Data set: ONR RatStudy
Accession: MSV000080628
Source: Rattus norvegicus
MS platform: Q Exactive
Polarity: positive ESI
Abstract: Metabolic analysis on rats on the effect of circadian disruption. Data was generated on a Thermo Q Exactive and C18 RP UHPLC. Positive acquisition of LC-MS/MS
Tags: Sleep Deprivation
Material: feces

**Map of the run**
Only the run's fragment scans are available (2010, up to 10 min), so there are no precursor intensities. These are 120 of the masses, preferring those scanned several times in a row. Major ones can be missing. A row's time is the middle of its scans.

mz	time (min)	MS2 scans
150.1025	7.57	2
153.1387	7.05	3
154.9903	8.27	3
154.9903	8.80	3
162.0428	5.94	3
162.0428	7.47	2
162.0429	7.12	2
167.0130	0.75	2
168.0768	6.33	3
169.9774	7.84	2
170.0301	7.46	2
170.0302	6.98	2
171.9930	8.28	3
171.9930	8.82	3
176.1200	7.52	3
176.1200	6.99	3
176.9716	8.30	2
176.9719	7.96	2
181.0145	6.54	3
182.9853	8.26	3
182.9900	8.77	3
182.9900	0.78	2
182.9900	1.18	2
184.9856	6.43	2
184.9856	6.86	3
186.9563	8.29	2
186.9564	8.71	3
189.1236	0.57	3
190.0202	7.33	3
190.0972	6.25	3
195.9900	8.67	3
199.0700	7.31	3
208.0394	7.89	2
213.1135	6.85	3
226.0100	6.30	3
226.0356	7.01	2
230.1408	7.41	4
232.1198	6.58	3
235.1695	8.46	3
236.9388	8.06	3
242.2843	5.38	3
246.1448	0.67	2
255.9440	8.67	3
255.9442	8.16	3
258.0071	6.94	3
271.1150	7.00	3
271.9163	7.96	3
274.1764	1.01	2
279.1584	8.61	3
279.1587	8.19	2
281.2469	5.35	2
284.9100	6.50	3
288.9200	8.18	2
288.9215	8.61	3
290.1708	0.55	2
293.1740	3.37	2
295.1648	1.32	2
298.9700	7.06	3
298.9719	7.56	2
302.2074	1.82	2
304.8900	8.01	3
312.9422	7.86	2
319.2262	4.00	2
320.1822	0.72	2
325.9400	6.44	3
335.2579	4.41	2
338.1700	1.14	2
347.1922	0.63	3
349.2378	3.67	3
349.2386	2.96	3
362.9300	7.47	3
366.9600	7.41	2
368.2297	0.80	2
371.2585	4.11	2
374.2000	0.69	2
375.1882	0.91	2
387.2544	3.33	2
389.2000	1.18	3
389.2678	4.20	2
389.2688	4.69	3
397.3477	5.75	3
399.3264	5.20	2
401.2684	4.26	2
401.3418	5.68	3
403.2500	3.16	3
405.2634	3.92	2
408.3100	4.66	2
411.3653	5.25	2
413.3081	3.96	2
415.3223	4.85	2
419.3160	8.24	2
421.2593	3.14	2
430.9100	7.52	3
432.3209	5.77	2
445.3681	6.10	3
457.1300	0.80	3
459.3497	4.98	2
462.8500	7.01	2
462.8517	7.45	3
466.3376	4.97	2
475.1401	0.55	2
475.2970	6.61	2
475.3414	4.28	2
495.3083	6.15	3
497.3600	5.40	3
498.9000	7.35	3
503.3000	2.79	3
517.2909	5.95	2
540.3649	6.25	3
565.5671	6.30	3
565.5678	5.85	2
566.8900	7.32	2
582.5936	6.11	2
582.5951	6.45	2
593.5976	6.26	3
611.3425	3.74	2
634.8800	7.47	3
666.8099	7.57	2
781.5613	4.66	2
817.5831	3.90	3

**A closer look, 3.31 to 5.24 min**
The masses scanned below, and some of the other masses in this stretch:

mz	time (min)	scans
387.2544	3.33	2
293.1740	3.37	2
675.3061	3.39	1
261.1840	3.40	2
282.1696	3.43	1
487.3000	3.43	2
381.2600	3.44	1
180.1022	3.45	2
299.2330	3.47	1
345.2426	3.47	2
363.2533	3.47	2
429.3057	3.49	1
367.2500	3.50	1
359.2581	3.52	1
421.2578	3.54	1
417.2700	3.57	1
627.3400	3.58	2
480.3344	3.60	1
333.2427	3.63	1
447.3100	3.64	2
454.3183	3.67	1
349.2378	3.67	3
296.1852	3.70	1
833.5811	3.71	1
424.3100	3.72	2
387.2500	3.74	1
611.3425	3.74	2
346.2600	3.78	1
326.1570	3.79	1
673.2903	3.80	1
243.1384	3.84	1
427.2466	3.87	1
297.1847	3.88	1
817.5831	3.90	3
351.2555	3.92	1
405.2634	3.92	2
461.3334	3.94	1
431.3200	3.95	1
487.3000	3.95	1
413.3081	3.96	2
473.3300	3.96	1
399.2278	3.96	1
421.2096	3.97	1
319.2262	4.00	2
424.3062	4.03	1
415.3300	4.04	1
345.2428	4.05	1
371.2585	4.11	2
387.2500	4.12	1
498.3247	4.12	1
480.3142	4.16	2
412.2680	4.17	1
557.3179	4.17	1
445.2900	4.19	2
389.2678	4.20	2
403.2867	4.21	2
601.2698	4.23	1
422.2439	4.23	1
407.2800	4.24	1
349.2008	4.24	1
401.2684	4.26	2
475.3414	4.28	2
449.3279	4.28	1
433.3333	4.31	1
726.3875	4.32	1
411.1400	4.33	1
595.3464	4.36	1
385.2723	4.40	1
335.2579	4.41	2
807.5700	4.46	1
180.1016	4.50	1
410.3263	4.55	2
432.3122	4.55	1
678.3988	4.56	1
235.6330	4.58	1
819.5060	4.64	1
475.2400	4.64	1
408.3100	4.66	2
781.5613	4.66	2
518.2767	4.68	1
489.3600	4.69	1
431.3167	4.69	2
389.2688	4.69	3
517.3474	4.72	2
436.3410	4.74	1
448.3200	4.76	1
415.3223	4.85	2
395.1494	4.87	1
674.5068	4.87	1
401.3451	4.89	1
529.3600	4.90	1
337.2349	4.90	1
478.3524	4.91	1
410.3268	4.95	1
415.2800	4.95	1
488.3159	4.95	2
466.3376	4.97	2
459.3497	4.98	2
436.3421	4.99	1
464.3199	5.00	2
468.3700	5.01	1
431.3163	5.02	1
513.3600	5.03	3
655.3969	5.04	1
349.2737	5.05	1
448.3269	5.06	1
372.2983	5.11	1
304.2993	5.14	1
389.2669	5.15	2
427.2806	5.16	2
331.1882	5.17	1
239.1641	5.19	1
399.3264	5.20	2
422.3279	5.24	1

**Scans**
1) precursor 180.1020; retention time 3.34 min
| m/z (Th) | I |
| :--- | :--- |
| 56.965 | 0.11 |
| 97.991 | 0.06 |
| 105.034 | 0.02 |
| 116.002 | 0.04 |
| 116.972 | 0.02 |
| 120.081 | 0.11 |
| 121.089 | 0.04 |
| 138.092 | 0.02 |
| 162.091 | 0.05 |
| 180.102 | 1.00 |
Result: Composition C10H14NO2+; not identified further. (p = 0.99).
Peak assignments: 105.034: C7H5O+ loss of C3H9NO | 120.081: C8H10N+ loss of C2H4O2 | 121.089: C8H11N+• | 138.092: C8H12NO+ loss of C2H2O | 162.091: C10H12NO+ loss of H2O | 180.102: C10H14NO2+ precursor

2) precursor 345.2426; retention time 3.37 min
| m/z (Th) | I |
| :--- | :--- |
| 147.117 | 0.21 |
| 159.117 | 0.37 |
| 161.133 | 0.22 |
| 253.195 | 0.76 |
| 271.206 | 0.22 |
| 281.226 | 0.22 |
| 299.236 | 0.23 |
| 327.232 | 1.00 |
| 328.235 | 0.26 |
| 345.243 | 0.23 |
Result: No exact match. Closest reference: 3a,4b,7a-trihydroxy-5b-cholanoic acid, CC(CCC(=O)O)C1CCC2C3C(O)CC4C(O)C(O)CCC4(C)C3CCC12C ([M+H-2H2O]+ 373.2737), shifted by -28.0313 (-C2H4). 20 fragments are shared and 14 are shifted. That gives C22H33O3+. The scaffold is a hypothesis.
Peak assignments: 147.117: C11H15+ | 159.117: C12H15+ | 161.133: C12H17+ | 327.232: C22H31O2+ loss of H2O | 345.243: C22H33O3+ precursor

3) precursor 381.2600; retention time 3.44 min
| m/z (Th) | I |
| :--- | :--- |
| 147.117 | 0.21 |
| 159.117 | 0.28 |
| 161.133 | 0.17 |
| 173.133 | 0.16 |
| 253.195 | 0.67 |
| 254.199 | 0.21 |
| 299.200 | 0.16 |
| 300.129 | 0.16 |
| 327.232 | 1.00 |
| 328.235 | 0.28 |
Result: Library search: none. No formula scored well. Fragments with one fitting formula: 173.133 C13H17+, 161.133 C12H17+, 159.117 C12H15+, 147.117 C11H15+.

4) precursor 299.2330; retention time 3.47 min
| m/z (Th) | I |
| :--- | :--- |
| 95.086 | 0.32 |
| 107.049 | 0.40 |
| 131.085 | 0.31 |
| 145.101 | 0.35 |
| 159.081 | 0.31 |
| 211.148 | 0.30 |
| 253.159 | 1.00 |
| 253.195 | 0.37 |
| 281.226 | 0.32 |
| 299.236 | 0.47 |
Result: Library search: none. No formula scored well. Fragments with one fitting formula: 95.086 C7H11+.

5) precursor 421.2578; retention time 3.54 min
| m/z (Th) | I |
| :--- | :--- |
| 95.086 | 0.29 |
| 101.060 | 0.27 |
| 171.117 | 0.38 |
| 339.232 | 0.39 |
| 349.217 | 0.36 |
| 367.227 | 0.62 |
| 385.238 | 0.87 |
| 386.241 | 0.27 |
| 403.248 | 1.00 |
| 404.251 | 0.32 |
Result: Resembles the [M+H-2H2O]+ spectrum of 3alpha,6beta,7beta,12alpha-Tetrahydroxy-5beta-cholan-24-oic Acid (CC(CCC(=O)O)C1CCC2C3C(O)C(O)C4CC(O)CCC4(C)C3CC(O)C12C, m/z 389.2686); the precursor differs by +O2. (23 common, 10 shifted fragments) Ion formula C24H37O6+. The scaffold is a hypothesis.
Peak assignments: 95.086: C7H11+ | 171.117: C13H15+ | 339.232: C23H31O2+ | 349.217: C24H29O2+ | 367.227: C24H31O3+ loss of 3 H2O | 385.238: C24H33O4+ loss of 2 H2O | 403.248: C24H35O5+ loss of H2O

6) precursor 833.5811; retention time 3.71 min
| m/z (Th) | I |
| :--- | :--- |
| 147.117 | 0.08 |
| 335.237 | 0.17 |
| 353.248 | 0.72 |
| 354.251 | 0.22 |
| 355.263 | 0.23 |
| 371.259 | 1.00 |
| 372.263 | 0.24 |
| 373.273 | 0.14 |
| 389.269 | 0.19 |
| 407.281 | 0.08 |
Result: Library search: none. No formula scored well. Fragments with one fitting formula: 147.117 C11H15+.

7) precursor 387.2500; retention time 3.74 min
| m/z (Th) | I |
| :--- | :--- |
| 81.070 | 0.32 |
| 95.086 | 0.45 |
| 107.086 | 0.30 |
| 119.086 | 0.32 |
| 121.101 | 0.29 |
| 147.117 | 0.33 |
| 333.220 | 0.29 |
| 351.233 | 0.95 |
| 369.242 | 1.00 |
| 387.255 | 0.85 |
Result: Tentative: Bufalin (C24H34O4, [M+H]+), CC12CCC(O)CC1CCC1C2CCC2(C)C(c3ccc(=O)oc3)CCC12O, or a close isomer. Class: Steroids and steroid derivatives.
Peak assignments: 81.070: C6H9+ | 95.086: C7H11+ | 107.086: C8H11+ | 119.086: C9H11+ | 121.101: C9H13+ | 147.117: C11H15+ | 333.220: C24H29O+ loss of 3 H2O | 351.233: C24H31O2+ loss of 2 H2O | 369.242: C24H33O3+ loss of H2O | 387.255: C24H35O4+ precursor

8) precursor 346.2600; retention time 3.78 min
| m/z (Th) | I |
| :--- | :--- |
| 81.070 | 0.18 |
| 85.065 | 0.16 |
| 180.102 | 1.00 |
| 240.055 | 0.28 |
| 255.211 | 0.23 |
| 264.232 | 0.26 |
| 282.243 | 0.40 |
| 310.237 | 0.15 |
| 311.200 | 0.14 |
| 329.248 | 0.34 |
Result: Likely formula C18H35NO5 ([M+H]+, ion C18H36NO5+). (p = 0.98).
Peak assignments: 81.070: C6H9+ | 85.065: C5H9O+ | 180.102: C10H14NO2+ | 264.232: C17H30NO+ | 282.243: C17H32NO2+ loss of CH2O2 + H2O | 310.237: C18H32NO3+ loss of 2 H2O
Possible structures for C18H35NO5 [M+H]+ (probability): 10% NC(C(=O)O)C(O)CCCCCCCC(=O)CCCCCCCO (in silico) | 3% NC(C(=O)O)C(O)CCCCCCCCCCCCCCC(=O)O (in silico) | 87% none of these

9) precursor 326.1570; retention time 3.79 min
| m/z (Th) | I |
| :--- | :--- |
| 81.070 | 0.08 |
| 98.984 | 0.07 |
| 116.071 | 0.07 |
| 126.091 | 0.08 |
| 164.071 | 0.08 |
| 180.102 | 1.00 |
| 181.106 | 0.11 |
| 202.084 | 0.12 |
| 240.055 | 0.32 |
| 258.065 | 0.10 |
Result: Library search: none. No formula scored well. Fragments with one fitting formula: 116.071 C5H10NO2+, 81.070 C6H9+.

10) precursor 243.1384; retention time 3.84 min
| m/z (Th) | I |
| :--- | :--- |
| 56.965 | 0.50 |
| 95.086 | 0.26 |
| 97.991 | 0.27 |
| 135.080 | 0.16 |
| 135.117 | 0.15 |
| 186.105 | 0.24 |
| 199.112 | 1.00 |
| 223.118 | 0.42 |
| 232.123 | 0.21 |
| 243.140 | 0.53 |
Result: Ion formula probably C16H19O2+.

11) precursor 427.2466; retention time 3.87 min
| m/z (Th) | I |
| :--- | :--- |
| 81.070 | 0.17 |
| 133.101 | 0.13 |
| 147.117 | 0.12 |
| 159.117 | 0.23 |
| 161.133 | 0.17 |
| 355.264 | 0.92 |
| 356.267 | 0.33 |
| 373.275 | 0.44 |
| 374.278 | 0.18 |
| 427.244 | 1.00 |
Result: Likely formula C24H36O5 ([M+Na]+, ion C24H36NaO5+). (p = 0.90). Class: Steroids and steroid derivatives. This ion alone may not settle the call.
Peak assignments: 81.070: C6H9+ | 133.101: C10H13+ | 147.117: C11H15+ | 159.117: C12H15+ | 161.133: C12H17+ | 427.244: C24H36NaO5+ precursor

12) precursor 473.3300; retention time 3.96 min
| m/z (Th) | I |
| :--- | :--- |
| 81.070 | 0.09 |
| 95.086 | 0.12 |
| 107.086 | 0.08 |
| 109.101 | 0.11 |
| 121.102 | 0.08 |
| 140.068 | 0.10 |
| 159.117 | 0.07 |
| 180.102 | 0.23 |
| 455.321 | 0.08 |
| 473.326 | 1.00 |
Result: Ion formula probably C29H45O5+. This scan alone may not settle the call. (p = 0.51).
Peak assignments: 81.070: C6H9+ | 95.086: C7H11+ | 107.086: C8H11+ | 109.101: C8H13+ | 121.102: C9H13+ | 159.117: C12H15+ | 473.326: C29H45O5+ precursor

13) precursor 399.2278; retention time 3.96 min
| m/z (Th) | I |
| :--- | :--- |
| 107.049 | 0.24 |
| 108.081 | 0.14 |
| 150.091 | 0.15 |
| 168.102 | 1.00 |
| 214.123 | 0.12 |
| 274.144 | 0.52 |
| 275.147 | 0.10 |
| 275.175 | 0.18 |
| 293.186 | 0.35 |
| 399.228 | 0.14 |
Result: Likely formula C23H30N2O4 ([M+H]+, ion C23H31N2O4+). (p = 0.84).
Peak assignments: 107.049: C7H7O+ | 108.081: C7H10N+ | 150.091: C9H12NO+ | 168.102: C9H14NO2+ | 214.123: C14H16NO+ | 274.144: C16H20NO3+ | 275.175: C16H23N2O2+ | 293.186: C16H25N2O3+ | 399.228: C23H31N2O4+ precursor

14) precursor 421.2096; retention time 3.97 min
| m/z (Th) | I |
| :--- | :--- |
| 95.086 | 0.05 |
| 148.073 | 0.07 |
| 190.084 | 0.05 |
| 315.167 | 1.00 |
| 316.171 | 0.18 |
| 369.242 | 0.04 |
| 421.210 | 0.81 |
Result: Elutes with scan 13, and the two masses fit one molecule, C23H30N2O4, as [M+H]+ there and [M+Na]+ here. So this ion is probably C23H30N2NaO4+.
Peak assignments: 95.086: C7H11+ | 148.073: C7H11NNaO+ | 190.084: C9H13NNaO2+ | 315.167: C16H24N2NaO3+ | 421.210: C23H30N2NaO4+ precursor

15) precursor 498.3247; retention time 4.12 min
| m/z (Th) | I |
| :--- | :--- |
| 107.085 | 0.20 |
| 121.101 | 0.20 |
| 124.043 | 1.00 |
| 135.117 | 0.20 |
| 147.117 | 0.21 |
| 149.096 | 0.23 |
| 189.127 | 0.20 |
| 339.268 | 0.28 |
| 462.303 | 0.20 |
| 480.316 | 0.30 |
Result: Ion formula probably C27H48NO5S+. (p = 0.80). Class: Steroids and steroid derivatives.
Peak assignments: 107.085: C8H11+ | 121.101: C9H13+ | 124.043: C3H10NO2S+ | 135.117: C10H15+ | 147.117: C11H15+ | 149.096: C10H13O+ | 189.127: C13H17O+ | 339.268: C24H35O+ | 462.303: C27H44NO3S+ loss of 2 H2O | 480.316: C27H46NO4S+ loss of H2O
Possible structures for C27H47NO5S [M+H]+ (probability): 14% CC(CCC(=O)NCCS(C)(=O)=O)C1CCC2C3CCC4CC(O)CCC4(C)C3CC(O)C12C | 9% CC(CCC(=O)NCCS(C)(=O)=O)C1CCC2C3C(O)CC4CC(O)CCC4(C)C3CCC12C | 77% none of these

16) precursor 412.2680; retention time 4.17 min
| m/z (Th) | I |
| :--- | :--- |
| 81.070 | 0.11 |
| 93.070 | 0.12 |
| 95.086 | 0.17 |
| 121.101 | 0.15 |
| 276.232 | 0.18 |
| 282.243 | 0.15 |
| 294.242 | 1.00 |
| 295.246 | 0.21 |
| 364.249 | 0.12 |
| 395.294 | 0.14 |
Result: Composition C22H38NO6+; not identified further. (p = 0.97).
Peak assignments: 81.070: C6H9+ | 93.070: C7H9+ | 95.086: C7H11+ | 121.101: C9H13+ | 276.232: C18H30NO+ | 282.243: C17H32NO2+ | 294.242: C18H32NO2+ | 364.249: C21H34NO4+ loss of CH4O2

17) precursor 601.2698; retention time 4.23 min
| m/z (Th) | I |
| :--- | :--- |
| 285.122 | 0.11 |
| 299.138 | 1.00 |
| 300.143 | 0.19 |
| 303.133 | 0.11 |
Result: Composition C33H37N4O7+; not identified further. (p = 0.95). Class: Tetrapyrroles and derivatives.
Peak assignments: 285.122: C16H17N2O3+ | 299.138: C17H19N2O3+ | 303.133: C16H19N2O4+

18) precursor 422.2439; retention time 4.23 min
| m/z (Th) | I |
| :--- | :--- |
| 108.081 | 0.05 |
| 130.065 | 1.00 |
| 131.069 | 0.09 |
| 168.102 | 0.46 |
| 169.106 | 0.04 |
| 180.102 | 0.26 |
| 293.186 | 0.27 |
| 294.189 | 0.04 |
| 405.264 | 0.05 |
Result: Likely formula C25H31N3O3 ([M+H]+, ion C25H32N3O3+). (p = 0.90).
Peak assignments: 108.081: C7H10N+ | 130.065: C9H8N+ | 168.102: C9H14NO2+ | 180.102: C10H14NO2+ | 293.186: C16H25N2O3+

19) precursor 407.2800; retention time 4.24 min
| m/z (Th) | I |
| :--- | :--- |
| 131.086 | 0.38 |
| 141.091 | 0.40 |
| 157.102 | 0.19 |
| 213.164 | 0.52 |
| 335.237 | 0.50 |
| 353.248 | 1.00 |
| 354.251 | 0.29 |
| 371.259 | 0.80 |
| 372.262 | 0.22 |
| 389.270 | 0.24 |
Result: [M+H]+ of C24H38O5. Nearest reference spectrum 3-alpha-7-beta-12-keto, CC(CCC(=O)O)C1CCC2C3C(O)CC4CC(O)CCC4(C)C3CC(=O)C12C; the fit is partial, so an isomer is as likely. Belongs to Steroids and steroid derivatives.
Peak assignments: 131.086: C10H11+ | 157.102: C12H13+ | 213.164: C16H21+ | 335.237: C24H31O+ | 353.248: C24H33O2+ loss of 3 H2O | 371.259: C24H35O3+ loss of 2 H2O | 389.270: C24H37O4+ loss of H2O

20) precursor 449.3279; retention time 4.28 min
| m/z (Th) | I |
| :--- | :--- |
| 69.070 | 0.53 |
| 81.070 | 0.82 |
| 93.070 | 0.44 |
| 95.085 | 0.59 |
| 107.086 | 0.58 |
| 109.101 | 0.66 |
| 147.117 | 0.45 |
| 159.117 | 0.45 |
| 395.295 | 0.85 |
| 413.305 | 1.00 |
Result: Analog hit: Gymnemagenin | CC1(C)CC2C3=CCC4C5(C)CCC(O)C(C)(CO)C5CCC4(C)C3(C)CC(O)C2(CO)C(O)C1O | [M+H]+ | delta -58.0419 | -C3H6O. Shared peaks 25, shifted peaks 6. Formula C27H44O5, [M+H]+. Treat the relationship as a lead only.
Peak assignments: 69.070: C5H9+ | 81.070: C6H9+ | 93.070: C7H9+ | 95.085: C7H11+ | 107.086: C8H11+ | 109.101: C8H13+ | 147.117: C11H15+ | 159.117: C12H15+ | 395.295: C27H39O2+ loss of 3 H2O | 413.305: C27H41O3+ loss of 2 H2O

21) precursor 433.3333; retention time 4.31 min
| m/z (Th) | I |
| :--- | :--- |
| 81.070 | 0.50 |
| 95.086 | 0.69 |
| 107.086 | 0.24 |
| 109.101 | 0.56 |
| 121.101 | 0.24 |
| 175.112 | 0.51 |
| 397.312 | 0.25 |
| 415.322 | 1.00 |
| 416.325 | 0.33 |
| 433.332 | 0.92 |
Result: Level 3: related to the [M+H-H2O]+ ion of cholestan-6-oxo-3,5-diol (LMST01010126), CC(C)CCCC(C)C1CCC2C3CC(=O)C4(O)CC(O)CCC4(C)C3CCC12C, with +O2 (+31.9898 Da). (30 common, 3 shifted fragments) Ion formula C27H45O4+. Suggests two more oxygens. The scaffold is a hypothesis.
Peak assignments: 81.070: C6H9+ | 95.086: C7H11+ | 107.086: C8H11+ | 109.101: C8H13+ | 121.101: C9H13+ | 175.112: C12H15O+ | 397.312: C27H41O2+ loss of 2 H2O | 415.322: C27H43O3+ loss of H2O | 433.332: C27H45O4+ precursor

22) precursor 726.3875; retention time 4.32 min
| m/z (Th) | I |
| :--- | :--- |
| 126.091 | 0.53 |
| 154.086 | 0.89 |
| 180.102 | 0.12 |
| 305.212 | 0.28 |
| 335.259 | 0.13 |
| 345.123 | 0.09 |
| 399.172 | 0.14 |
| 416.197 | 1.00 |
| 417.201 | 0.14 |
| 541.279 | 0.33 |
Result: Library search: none. Ranked ion formulas (unconfirmed): C40H56NO11+, score 0.10.

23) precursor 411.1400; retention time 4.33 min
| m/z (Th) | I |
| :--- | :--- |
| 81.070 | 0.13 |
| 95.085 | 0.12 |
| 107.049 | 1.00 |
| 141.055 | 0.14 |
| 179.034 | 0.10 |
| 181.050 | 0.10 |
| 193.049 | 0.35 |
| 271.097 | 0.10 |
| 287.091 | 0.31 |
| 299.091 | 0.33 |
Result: Likely formula C23H22O7 ([M+H]+, ion C23H23O7+). (p = 0.97). Class: Diarylheptanoids.
Peak assignments: 81.070: C6H9+ | 95.085: C7H11+ | 107.049: C7H7O+ | 141.055: C7H9O3+ | 179.034: C9H7O4+ | 181.050: C9H9O4+ | 193.049: C10H9O4+ | 271.097: C16H15O4+ | 287.091: C16H15O5+ | 299.091: C17H15O5+
Possible structures for C23H22O7 [M+H]+ (probability): 15% COc1cc(O)c(Cc2ccccc2O)c(O)c1C(=O)C(O)Cc1ccc(O)cc1 (in silico) | 85% none of these

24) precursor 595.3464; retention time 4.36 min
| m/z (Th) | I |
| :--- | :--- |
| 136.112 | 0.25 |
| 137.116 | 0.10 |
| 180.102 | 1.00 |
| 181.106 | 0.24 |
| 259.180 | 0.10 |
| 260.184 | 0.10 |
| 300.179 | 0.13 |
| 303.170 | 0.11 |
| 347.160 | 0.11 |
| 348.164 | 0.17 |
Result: Ion formula probably C33H47N4O6+. This scan alone may not settle the call. (p = 0.67).
Peak assignments: 136.112: C9H14N+ | 180.102: C10H14NO2+ | 259.180: C16H23N2O+ | 303.170: C17H23N2O3+ | 347.160: C18H23N2O5+

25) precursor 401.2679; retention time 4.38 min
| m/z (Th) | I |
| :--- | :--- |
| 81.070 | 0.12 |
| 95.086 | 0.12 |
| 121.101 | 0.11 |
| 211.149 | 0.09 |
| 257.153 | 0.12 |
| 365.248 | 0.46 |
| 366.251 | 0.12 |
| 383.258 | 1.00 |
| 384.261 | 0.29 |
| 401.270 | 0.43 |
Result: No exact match. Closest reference: Digitoxigenin, CC12CCC(O)CC1CCC1C2CCC2(C)C(C3=CC(=O)OC3)CCC12O ([M+H]+ 375.2530), shifted by +26.0157 (+C2H2). (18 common, 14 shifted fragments) Formula C25H36O4, [M+H]+. Likely change: C2H2 more (two carbons and a double bond). The link is tentative.
Peak assignments: 81.070: C6H9+ | 95.086: C7H11+ | 121.101: C9H13+ | 211.149: C16H19+ | 257.153: C17H21O2+ | 365.248: C25H33O2+ loss of 2 H2O | 383.258: C25H35O3+ loss of H2O | 401.270: C25H37O4+ precursor

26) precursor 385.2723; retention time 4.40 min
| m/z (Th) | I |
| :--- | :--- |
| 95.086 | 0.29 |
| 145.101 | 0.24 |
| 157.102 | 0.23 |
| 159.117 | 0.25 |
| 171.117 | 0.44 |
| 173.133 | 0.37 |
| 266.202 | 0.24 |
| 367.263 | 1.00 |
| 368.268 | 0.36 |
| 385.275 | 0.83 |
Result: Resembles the [M+H-2H2O]+ spectrum of 1beta,3alpha,7alpha-Trihydroxy-5beta-cholan-24-oic Acid (CC(CCC(=O)O)C1CCC2C3C(O)CC4CC(O)CC(O)C4(C)C3CCC12C, m/z 373.2737); the precursor differs by +C. 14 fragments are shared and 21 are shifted. Ion formula C25H37O3+. Treat the relationship as a lead only.
Peak assignments: 95.086: C7H11+ | 145.101: C11H13+ | 157.102: C12H13+ | 159.117: C12H15+ | 171.117: C13H15+ | 173.133: C13H17+ | 266.202: C20H26+• | 367.263: C25H35O2+ loss of H2O | 385.275: C25H37O3+ precursor

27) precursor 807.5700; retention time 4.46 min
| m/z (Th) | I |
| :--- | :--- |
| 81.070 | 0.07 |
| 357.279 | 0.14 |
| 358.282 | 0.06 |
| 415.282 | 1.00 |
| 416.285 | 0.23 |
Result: Composition C48H80NaO8+; not identified further. (p = 1.00). Class: Steroids and steroid derivatives.
Peak assignments: 81.070: C6H9+

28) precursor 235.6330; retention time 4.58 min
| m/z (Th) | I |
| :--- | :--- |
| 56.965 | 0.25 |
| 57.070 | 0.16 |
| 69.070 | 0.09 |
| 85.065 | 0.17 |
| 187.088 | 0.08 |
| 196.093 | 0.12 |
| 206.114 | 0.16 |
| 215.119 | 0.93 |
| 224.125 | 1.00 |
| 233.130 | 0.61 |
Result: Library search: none. No formula scored well.

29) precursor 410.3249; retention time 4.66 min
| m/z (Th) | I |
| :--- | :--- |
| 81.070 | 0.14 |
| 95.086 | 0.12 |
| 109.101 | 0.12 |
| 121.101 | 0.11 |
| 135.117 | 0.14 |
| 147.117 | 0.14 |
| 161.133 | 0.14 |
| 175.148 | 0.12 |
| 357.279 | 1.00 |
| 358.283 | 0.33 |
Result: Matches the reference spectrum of ChenoDeoxyCholic acid. Formula C24H40O4, ion [M+NH4]+, structure CC(CCC(=O)O)C1CCC2C3C(O)CC4CC(O)CCC4(C)C3CCC12C. Ambiguous: Deoxycholic acid (CC(CCC(=O)O)C1CCC2C3CCC4CC(O)CCC4(C)C3CC(O)C12C) fits too. Belongs to Steroids and steroid derivatives.
Peak assignments: 81.070: C6H9+ | 95.086: C7H11+ | 109.101: C8H13+ | 121.101: C9H13+ | 135.117: C10H15+ | 147.117: C11H15+ | 161.133: C12H17+ | 175.148: C13H19+ | 357.279: C24H37O2+ loss of 2 H2O + NH3

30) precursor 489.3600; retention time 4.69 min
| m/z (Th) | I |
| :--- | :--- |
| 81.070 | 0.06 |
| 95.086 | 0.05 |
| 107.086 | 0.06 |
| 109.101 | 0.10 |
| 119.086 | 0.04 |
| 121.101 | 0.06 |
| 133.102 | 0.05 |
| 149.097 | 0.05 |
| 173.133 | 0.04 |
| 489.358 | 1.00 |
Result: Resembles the [M+H-H2O]+ spectrum of alisol A 24-acetate (CC(=O)OC(C(O)CC(C)C1=C2CC(O)C3C4(C)CCC(=O)C(C)(C)C4CCC3(C)C2(C)CC1)C(C)(C)O, m/z 515.3731); the precursor differs by -C2H2. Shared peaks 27, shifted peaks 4. Ion formula C30H49O5+. The formula is firmer than the structure.
Peak assignments: 81.070: C6H9+ | 95.086: C7H11+ | 107.086: C8H11+ | 109.101: C8H13+ | 119.086: C9H11+ | 121.101: C9H13+ | 133.102: C10H13+ | 149.097: C10H13O+ | 173.133: C13H17+ | 489.358: C30H49O5+ precursor

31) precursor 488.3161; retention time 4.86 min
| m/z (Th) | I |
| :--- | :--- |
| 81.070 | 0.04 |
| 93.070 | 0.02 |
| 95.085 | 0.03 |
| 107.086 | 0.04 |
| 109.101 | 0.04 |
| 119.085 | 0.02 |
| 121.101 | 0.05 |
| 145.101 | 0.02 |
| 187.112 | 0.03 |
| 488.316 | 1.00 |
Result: Tentatively CSCCNC(=O)CCC(C)C1CCC2C3CCC4CC(O)CCC4(C)C3CC(O)C12C or a related isomer (C27H47NO3S, [M+Na]+). (p = 0.51). Class: Steroids and steroid derivatives. This ion alone may not settle the call.
Peak assignments: 81.070: C6H9+ | 93.070: C7H9+ | 95.085: C7H11+ | 107.086: C8H11+ | 109.101: C8H13+ | 119.085: C9H11+ | 121.101: C9H13+ | 145.101: C11H13+ | 187.112: C13H15O+ | 488.316: C27H47NNaO3S+ precursor

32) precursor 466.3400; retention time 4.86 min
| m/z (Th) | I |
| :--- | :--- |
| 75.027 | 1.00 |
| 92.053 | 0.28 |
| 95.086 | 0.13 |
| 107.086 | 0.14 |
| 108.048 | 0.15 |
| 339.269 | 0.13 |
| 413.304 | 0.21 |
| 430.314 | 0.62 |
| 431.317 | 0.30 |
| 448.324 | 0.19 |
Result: Elutes with scan 31, and together they fit one molecule, C27H47NO3S, as [M+Na]+ there and [M+H]+ here. Without that clue: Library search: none. No formula scored well. Fragments with one fitting formula: 107.086 C8H11+, 95.086 C7H11+.

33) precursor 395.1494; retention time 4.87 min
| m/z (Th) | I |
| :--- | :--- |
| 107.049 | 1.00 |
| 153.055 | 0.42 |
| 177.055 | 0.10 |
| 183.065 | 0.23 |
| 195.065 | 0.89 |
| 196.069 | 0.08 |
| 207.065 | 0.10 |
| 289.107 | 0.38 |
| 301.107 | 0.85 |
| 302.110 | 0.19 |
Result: Tentatively COc1cc(O)c(Cc2ccccc2O)c(O)c1C(=O)CCc1ccc(O)cc1 (C23H22O6, [M+H]+). (p = 0.58). Class: Diarylheptanoids.
Peak assignments: 107.049: C7H7O+ | 153.055: C8H9O3+ | 177.055: C10H9O3+ | 183.065: C9H11O4+ | 195.065: C10H11O4+ | 207.065: C11H11O4+ | 289.107: C16H17O5+ | 301.107: C17H17O5+ loss of C6H6O
Possible structures for C23H22O6 [M+H]+ (probability): 58% COc1cc(O)c(Cc2ccccc2O)c(O)c1C(=O)CCc1ccc(O)cc1 | 42% none of these

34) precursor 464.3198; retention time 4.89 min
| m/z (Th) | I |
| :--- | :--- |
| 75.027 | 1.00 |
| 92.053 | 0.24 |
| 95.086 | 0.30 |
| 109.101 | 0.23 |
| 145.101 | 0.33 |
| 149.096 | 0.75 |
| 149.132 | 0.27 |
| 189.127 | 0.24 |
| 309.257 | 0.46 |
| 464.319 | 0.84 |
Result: Likely formula C27H45NO3S ([M+H]+, ion C27H46NO3S+). (p = 0.76).
Peak assignments: 75.027: C3H7S+ | 92.053: C3H10NS+ | 95.086: C7H11+ | 109.101: C8H13+ | 145.101: C11H13+ | 149.096: C10H13O+ | 149.132: C11H17+ | 189.127: C13H17O+ | 309.257: C23H33+ | 464.319: C27H46NO3S+ precursor
Possible structures for C27H45NO3S [M+H]+ (probability): 22% CSCCNC(=O)CCC(C)C1CCC2C3CCC4CC(O)CCC4(C)C3CC(=O)C12C (in silico) | 78% none of these

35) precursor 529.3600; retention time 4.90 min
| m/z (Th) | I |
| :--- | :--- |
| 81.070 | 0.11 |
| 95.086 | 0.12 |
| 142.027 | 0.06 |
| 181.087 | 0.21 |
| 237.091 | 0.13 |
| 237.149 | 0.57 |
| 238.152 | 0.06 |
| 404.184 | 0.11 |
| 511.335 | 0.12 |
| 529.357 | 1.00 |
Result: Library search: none. No formula scored well. Fragments with one fitting formula: 95.086 C7H11+, 81.070 C6H9+.

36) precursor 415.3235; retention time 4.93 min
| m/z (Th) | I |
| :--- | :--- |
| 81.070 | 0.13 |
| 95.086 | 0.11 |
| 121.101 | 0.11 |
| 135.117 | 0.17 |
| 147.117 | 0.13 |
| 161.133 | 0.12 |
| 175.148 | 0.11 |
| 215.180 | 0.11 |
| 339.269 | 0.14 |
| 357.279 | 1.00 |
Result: Tentatively CC(CCC(=O)OCCCO)C1CCC2C3CCC4CC(O)CCC4(C)C3CC(O)C12C or a related isomer (C27H46O5, [M+H-2H2O]+). (p = 0.61). Class: Steroids and steroid derivatives.
Peak assignments: 81.070: C6H9+ | 95.086: C7H11+ | 121.101: C9H13+ | 135.117: C10H15+ | 147.117: C11H15+ | 161.133: C12H17+ | 175.148: C13H19+ | 215.180: C16H23+ | 339.269: C24H35O+ loss of C3H8O2 | 357.279: C24H37O2+ loss of C3H6O
Possible structures (probability): 19% CC(CCC(=O)OCCCO)C1CCC2C3CCC4CC(O)CCC4(C)C3CC(O)C12C as [M+H-2H2O]+ | 14% CC(CCC(=O)OCCCO)C1CCC2C3C(O)CC4CC(O)CCC4(C)C3CCC12C as [M+H-2H2O]+ | 7% C=CCOC(=O)CCC(C)C1CCC2C3CCC4CC(O)CCC4(C)C3CC(O)C12C as [M+H-H2O]+ | 3% COCCOC(=O)CCC(C)C1CCC2C3CCC4CC(O)CCC4(C)C3CC(O)C12C as [M+H-2H2O]+ | 57% none of these

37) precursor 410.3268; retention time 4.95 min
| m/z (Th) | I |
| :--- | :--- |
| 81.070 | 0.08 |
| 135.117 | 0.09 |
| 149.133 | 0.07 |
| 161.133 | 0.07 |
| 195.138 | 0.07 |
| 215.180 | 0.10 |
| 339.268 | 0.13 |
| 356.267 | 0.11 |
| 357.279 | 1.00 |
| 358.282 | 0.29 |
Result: Deoxycholic acid, C24H40O4, [M+NH4]+, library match (level 2). SMILES CC(CCC(=O)O)C1CCC2C3CCC4CC(O)CCC4(C)C3CC(O)C12C Ambiguous: ChenoDeoxyCholic acid (CC(CCC(=O)O)C1CCC2C3C(O)CC4CC(O)CCC4(C)C3CCC12C) fits too. (Lipids and lipid-like molecules / Steroids and steroid derivatives).
Peak assignments: 81.070: C6H9+ | 135.117: C10H15+ | 149.133: C11H17+ | 161.133: C12H17+ | 195.138: C12H19O2+ | 215.180: C16H23+ | 339.268: C24H35O+ | 357.279: C24H37O2+ loss of 2 H2O + NH3

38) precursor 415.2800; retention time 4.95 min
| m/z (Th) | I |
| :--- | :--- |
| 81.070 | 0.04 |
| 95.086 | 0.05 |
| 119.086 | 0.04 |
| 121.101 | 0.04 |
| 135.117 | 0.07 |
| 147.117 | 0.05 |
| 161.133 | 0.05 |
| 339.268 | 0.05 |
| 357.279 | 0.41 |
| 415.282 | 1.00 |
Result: Elutes with scan 37, and together they fit one molecule, C24H40O4, as [M+NH4]+ there and [M+Na]+ here. Going by this scan only: [M+Na]+ of C24H40O4; probably ChenoDeoxyCholic acid, CC(CCC(=O)O)C1CCC2C3C(O)CC4CC(O)CCC4(C)C3CCC12C or a near isomer. (p = 0.85). Class: Steroids and steroid derivatives.
Peak assignments: 81.070: C6H9+ | 95.086: C7H11+ | 119.086: C9H11+ | 121.101: C9H13+ | 135.117: C10H15+ | 147.117: C11H15+ | 161.133: C12H17+ | 415.282: C24H40NaO4+ precursor

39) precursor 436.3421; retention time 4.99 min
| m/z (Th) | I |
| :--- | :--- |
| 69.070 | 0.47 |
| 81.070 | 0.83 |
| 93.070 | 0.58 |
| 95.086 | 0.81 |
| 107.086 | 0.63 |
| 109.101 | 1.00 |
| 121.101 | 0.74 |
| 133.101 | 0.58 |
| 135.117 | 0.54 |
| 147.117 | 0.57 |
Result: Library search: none. Ranked ion formulas (unconfirmed): C26H46NO4+, score 0.83. The first would be C26H45NO4 as [M+H]+. If C26H46NO4+: assigned ions: 147.117 C11H15+, 135.117 C10H15+, 133.101 C10H13+, 121.101 C9H13+, 109.101 C8H13+, 107.086 C8H11+, 95.086 C7H11+, 93.070 C7H9+, 81.070 C6H9+, 69.070 C5H9+.

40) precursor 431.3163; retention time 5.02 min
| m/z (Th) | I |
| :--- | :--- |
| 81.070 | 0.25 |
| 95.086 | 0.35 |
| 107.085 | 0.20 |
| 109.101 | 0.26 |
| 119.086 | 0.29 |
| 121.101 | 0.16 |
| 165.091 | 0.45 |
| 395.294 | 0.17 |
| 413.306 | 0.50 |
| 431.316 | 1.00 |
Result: Composition C27H43O4+; not identified further. This scan alone may not settle the call. (p = 0.98).
Peak assignments: 81.070: C6H9+ | 95.086: C7H11+ | 107.085: C8H11+ | 109.101: C8H13+ | 119.086: C9H11+ | 121.101: C9H13+ | 165.091: C10H13O2+ | 395.294: C27H39O2+ loss of 2 H2O | 413.306: C27H41O3+ loss of H2O | 431.316: C27H43O4+ precursor

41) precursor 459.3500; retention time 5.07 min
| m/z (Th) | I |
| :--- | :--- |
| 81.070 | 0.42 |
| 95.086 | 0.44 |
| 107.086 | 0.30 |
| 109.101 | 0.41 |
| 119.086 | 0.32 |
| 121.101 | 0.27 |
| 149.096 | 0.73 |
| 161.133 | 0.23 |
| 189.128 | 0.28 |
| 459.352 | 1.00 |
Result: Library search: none. Ranked ion formulas (unconfirmed): C26H51O4S+, score 0.31; C29H47O4+, score 0.16. Fragments with one fitting formula: 161.133 C12H17+, 121.101 C9H13+, 119.086 C9H11+, 109.101 C8H13+, 107.086 C8H11+, 95.086 C7H11+, 81.070 C6H9+.

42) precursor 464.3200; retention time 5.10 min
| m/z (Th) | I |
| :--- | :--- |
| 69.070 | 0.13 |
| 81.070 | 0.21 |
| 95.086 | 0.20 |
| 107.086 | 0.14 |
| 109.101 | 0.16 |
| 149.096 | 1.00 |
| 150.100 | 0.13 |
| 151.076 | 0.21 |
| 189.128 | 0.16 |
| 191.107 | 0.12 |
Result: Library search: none. Ranked ion formulas (unconfirmed): C27H46NO3S+, score 0.64; C23H46NO8+, score 0.18. The first would be C27H45NO3S as [M+H]+. If C27H46NO3S+: assigned ions: 191.107 C12H15O2+, 189.128 C13H17O+, 151.076 C9H11O2+, 149.096 C10H13O+, 109.101 C8H13+, 107.086 C8H11+, 95.086 C7H11+, 81.070 C6H9+, 69.070 C5H9+.

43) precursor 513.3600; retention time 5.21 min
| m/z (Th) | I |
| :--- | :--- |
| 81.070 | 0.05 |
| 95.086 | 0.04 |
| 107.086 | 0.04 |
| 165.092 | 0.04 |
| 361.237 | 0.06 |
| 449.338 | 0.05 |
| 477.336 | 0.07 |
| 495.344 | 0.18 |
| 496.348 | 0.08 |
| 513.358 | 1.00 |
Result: Ion formula probably C32H49O5+. This scan alone may not settle the call. (p = 0.68).
Peak assignments: 81.070: C6H9+ | 95.086: C7H11+ | 107.086: C8H11+ | 165.092: C10H13O2+ | 361.237: C22H33O4+ | 477.336: C32H45O3+ loss of 2 H2O | 495.344: C32H47O4+ loss of H2O | 513.358: C32H49O5+ precursor
Possible structures for C32H48O5 [M+H]+ (probability): 22% AKBA, CC(=O)OC1CCC2(C)C(CCC3(C)C2C(=O)C=C2C4C(C)C(C)CCC4(C)CCC23C)C1(C)C(=O)O | 78% none of these

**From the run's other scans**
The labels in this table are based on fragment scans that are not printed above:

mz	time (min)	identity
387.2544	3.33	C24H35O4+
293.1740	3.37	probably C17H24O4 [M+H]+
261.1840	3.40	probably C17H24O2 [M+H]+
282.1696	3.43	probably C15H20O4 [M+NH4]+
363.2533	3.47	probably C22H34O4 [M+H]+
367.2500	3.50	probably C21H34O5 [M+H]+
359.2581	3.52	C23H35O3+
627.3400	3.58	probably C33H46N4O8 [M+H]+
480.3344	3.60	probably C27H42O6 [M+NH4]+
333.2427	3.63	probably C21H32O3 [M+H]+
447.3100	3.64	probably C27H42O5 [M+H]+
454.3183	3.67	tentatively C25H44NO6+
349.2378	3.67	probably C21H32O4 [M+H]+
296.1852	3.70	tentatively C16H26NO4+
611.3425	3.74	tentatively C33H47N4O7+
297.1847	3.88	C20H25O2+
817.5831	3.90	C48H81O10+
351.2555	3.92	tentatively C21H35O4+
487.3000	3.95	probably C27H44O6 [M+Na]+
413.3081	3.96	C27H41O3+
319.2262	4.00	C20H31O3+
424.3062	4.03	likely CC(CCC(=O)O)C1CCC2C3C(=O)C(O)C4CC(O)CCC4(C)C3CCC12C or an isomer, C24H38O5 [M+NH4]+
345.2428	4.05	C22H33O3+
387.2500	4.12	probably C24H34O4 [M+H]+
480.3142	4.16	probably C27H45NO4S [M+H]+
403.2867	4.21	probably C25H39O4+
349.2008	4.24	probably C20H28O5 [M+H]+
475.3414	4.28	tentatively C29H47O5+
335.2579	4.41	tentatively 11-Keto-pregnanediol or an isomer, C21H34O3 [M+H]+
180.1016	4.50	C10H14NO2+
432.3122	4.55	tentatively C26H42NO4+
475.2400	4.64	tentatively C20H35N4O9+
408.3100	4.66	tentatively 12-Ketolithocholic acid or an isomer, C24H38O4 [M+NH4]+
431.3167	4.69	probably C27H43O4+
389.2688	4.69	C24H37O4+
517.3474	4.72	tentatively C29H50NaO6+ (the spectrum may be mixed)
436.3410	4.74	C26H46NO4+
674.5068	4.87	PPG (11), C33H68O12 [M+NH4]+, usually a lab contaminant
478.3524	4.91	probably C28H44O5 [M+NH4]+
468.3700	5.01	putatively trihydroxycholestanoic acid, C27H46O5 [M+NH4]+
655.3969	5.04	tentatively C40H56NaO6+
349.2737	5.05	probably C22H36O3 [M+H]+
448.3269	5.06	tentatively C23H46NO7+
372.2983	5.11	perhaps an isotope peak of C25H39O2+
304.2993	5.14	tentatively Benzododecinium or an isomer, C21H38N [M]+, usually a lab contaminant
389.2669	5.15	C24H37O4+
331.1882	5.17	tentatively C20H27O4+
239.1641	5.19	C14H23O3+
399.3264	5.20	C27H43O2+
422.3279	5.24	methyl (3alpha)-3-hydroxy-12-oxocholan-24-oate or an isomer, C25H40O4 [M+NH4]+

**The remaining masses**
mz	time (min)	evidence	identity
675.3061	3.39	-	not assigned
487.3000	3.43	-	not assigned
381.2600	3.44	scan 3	not assigned
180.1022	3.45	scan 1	C10H14NO2+
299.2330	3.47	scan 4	not assigned
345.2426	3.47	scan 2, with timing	probably [M+H-H2O]+ of the molecule that gives 363.2533 (C22H34O4)
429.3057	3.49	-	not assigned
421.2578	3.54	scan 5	C24H37O6+
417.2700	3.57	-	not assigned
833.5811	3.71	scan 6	not assigned
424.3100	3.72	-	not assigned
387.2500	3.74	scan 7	tentatively Bufalin or an isomer, C24H34O4 [M+H]+
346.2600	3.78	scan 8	probably C18H35NO5 [M+H]+
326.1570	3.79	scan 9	not assigned
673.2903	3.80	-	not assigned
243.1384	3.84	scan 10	tentatively C16H19O2+
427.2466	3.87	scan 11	probably C24H36O5 [M+Na]+
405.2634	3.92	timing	probably [M+H]+ of the molecule that gives 427.2466 (C24H36O5)
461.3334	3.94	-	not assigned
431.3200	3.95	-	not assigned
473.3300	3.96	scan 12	tentatively C29H45O5+
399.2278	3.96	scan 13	probably C23H30N2O4 [M+H]+
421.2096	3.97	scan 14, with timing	probably [M+Na]+ of the molecule that gives 399.2278 (C23H30N2O4)
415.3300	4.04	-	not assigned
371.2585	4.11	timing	probably [M+H-2H2O]+ of the molecule that gives 424.3062 (C24H38O5)
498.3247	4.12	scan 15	tentatively C27H48NO5S+
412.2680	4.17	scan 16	C22H38NO6+
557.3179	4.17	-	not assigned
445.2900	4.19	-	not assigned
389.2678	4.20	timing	probably [M+H-H2O]+ of the molecule that gives 407.2800 (tentatively 3-alpha-7-beta-12-keto or an isomer)
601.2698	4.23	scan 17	C33H37N4O7+
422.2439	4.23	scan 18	probably C25H31N3O3 [M+H]+
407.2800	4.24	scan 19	tentatively 3-alpha-7-beta-12-keto or an isomer, C24H38O5 [M+H]+
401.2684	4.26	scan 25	probably C25H36O4 [M+H]+
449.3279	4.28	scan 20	probably C27H44O5 [M+H]+
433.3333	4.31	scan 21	C27H45O4+
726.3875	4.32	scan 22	not assigned
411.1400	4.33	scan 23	probably C23H22O7 [M+H]+
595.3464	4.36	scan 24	tentatively C33H47N4O6+
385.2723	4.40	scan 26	C25H37O3+
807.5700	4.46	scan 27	C48H80NaO8+
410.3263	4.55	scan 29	putatively ChenoDeoxyCholic acid or an isomer, C24H40O4 [M+NH4]+
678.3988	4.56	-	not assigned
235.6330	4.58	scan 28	not assigned
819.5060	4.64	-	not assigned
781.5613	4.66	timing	probably [2M+H]+ of the molecule that gives 408.3100 (tentatively 12-Ketolithocholic acid or an isomer)
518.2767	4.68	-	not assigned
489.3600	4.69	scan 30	C30H49O5+
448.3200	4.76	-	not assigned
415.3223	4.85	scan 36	tentatively CC(CCC(=O)OCCCO)C1CCC2C3CCC4CC(O)CCC4(C)C3CC(O)C12C or an isomer, C27H46O5 [M+H-2H2O]+
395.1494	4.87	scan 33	tentatively COc1cc(O)c(Cc2ccccc2O)c(O)c1C(=O)CCc1ccc(O)cc1, C23H22O6 [M+H]+
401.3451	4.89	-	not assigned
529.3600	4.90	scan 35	not assigned
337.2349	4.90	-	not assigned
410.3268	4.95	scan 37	putatively Deoxycholic acid or an isomer, C24H40O4 [M+NH4]+
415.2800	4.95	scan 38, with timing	likely ChenoDeoxyCholic acid or an isomer, C24H40O4 [M+Na]+, though it may just be [M+Na]+ of the molecule that gives 410.3268 (putatively Deoxycholic acid or an isomer)
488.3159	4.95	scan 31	tentatively CSCCNC(=O)CCC(C)C1CCC2C3CCC4CC(O)CCC4(C)C3CC(O)C12C or an isomer, C27H47NO3S [M+Na]+
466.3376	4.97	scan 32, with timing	probably [M+H]+ of the molecule that gives 488.3159 (C27H47NO3S)
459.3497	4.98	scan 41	not assigned
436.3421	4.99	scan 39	not assigned
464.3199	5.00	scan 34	probably C27H45NO3S [M+H]+
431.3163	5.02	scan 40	probably C27H43O4+
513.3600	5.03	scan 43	tentatively C32H49O5+
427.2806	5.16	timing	probably [M+Na]+ of the molecule that gives 422.3279 (C25H40O4)

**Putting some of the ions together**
- At 3.47 min, 2 masses probably come from one molecule, C22H34O4: 363.2533 [M+H]+ and 345.2426 [M+H-H2O]+.
- At 3.87 min, 2 masses probably come from one molecule, C24H36O5: 427.2466 [M+Na]+ and 405.2634 [M+H]+.
- At 3.96 min, 2 masses probably come from one molecule, C23H30N2O4: 399.2278 [M+H]+ and 421.2096 [M+Na]+.
- At 4.03 min, 2 masses probably come from one molecule, likely CC(CCC(=O)O)C1CCC2C3C(=O)C(O)C4CC(O)CCC4(C)C3CCC12C or an isomer (C24H38O5): 424.3062 [M+NH4]+ and 371.2585 [M+H-2H2O]+.
- At 4.24 min, 2 masses probably come from one molecule, tentatively 3-alpha-7-beta-12-keto or an isomer (C24H38O5): 407.2800 [M+H]+ and 389.2678 [M+H-H2O]+.
- At 4.66 min, 2 masses probably come from one molecule, tentatively 12-Ketolithocholic acid or an isomer (C24H38O4): 408.3100 [M+NH4]+ and 781.5613 [2M+H]+.
- At 4.95 min, 2 masses probably come from one molecule, tentatively CSCCNC(=O)CCC(C)C1CCC2C3CCC4CC(O)CCC4(C)C3CC(O)C12C or an isomer (C27H47NO3S): 488.3159 [M+Na]+ and 466.3376 [M+H]+.
- At 5.24 min, 2 masses probably come from one molecule, methyl (3alpha)-3-hydroxy-12-oxocholan-24-oate or an isomer (C25H40O4): 422.3279 [M+NH4]+ and 427.2806 [M+Na]+.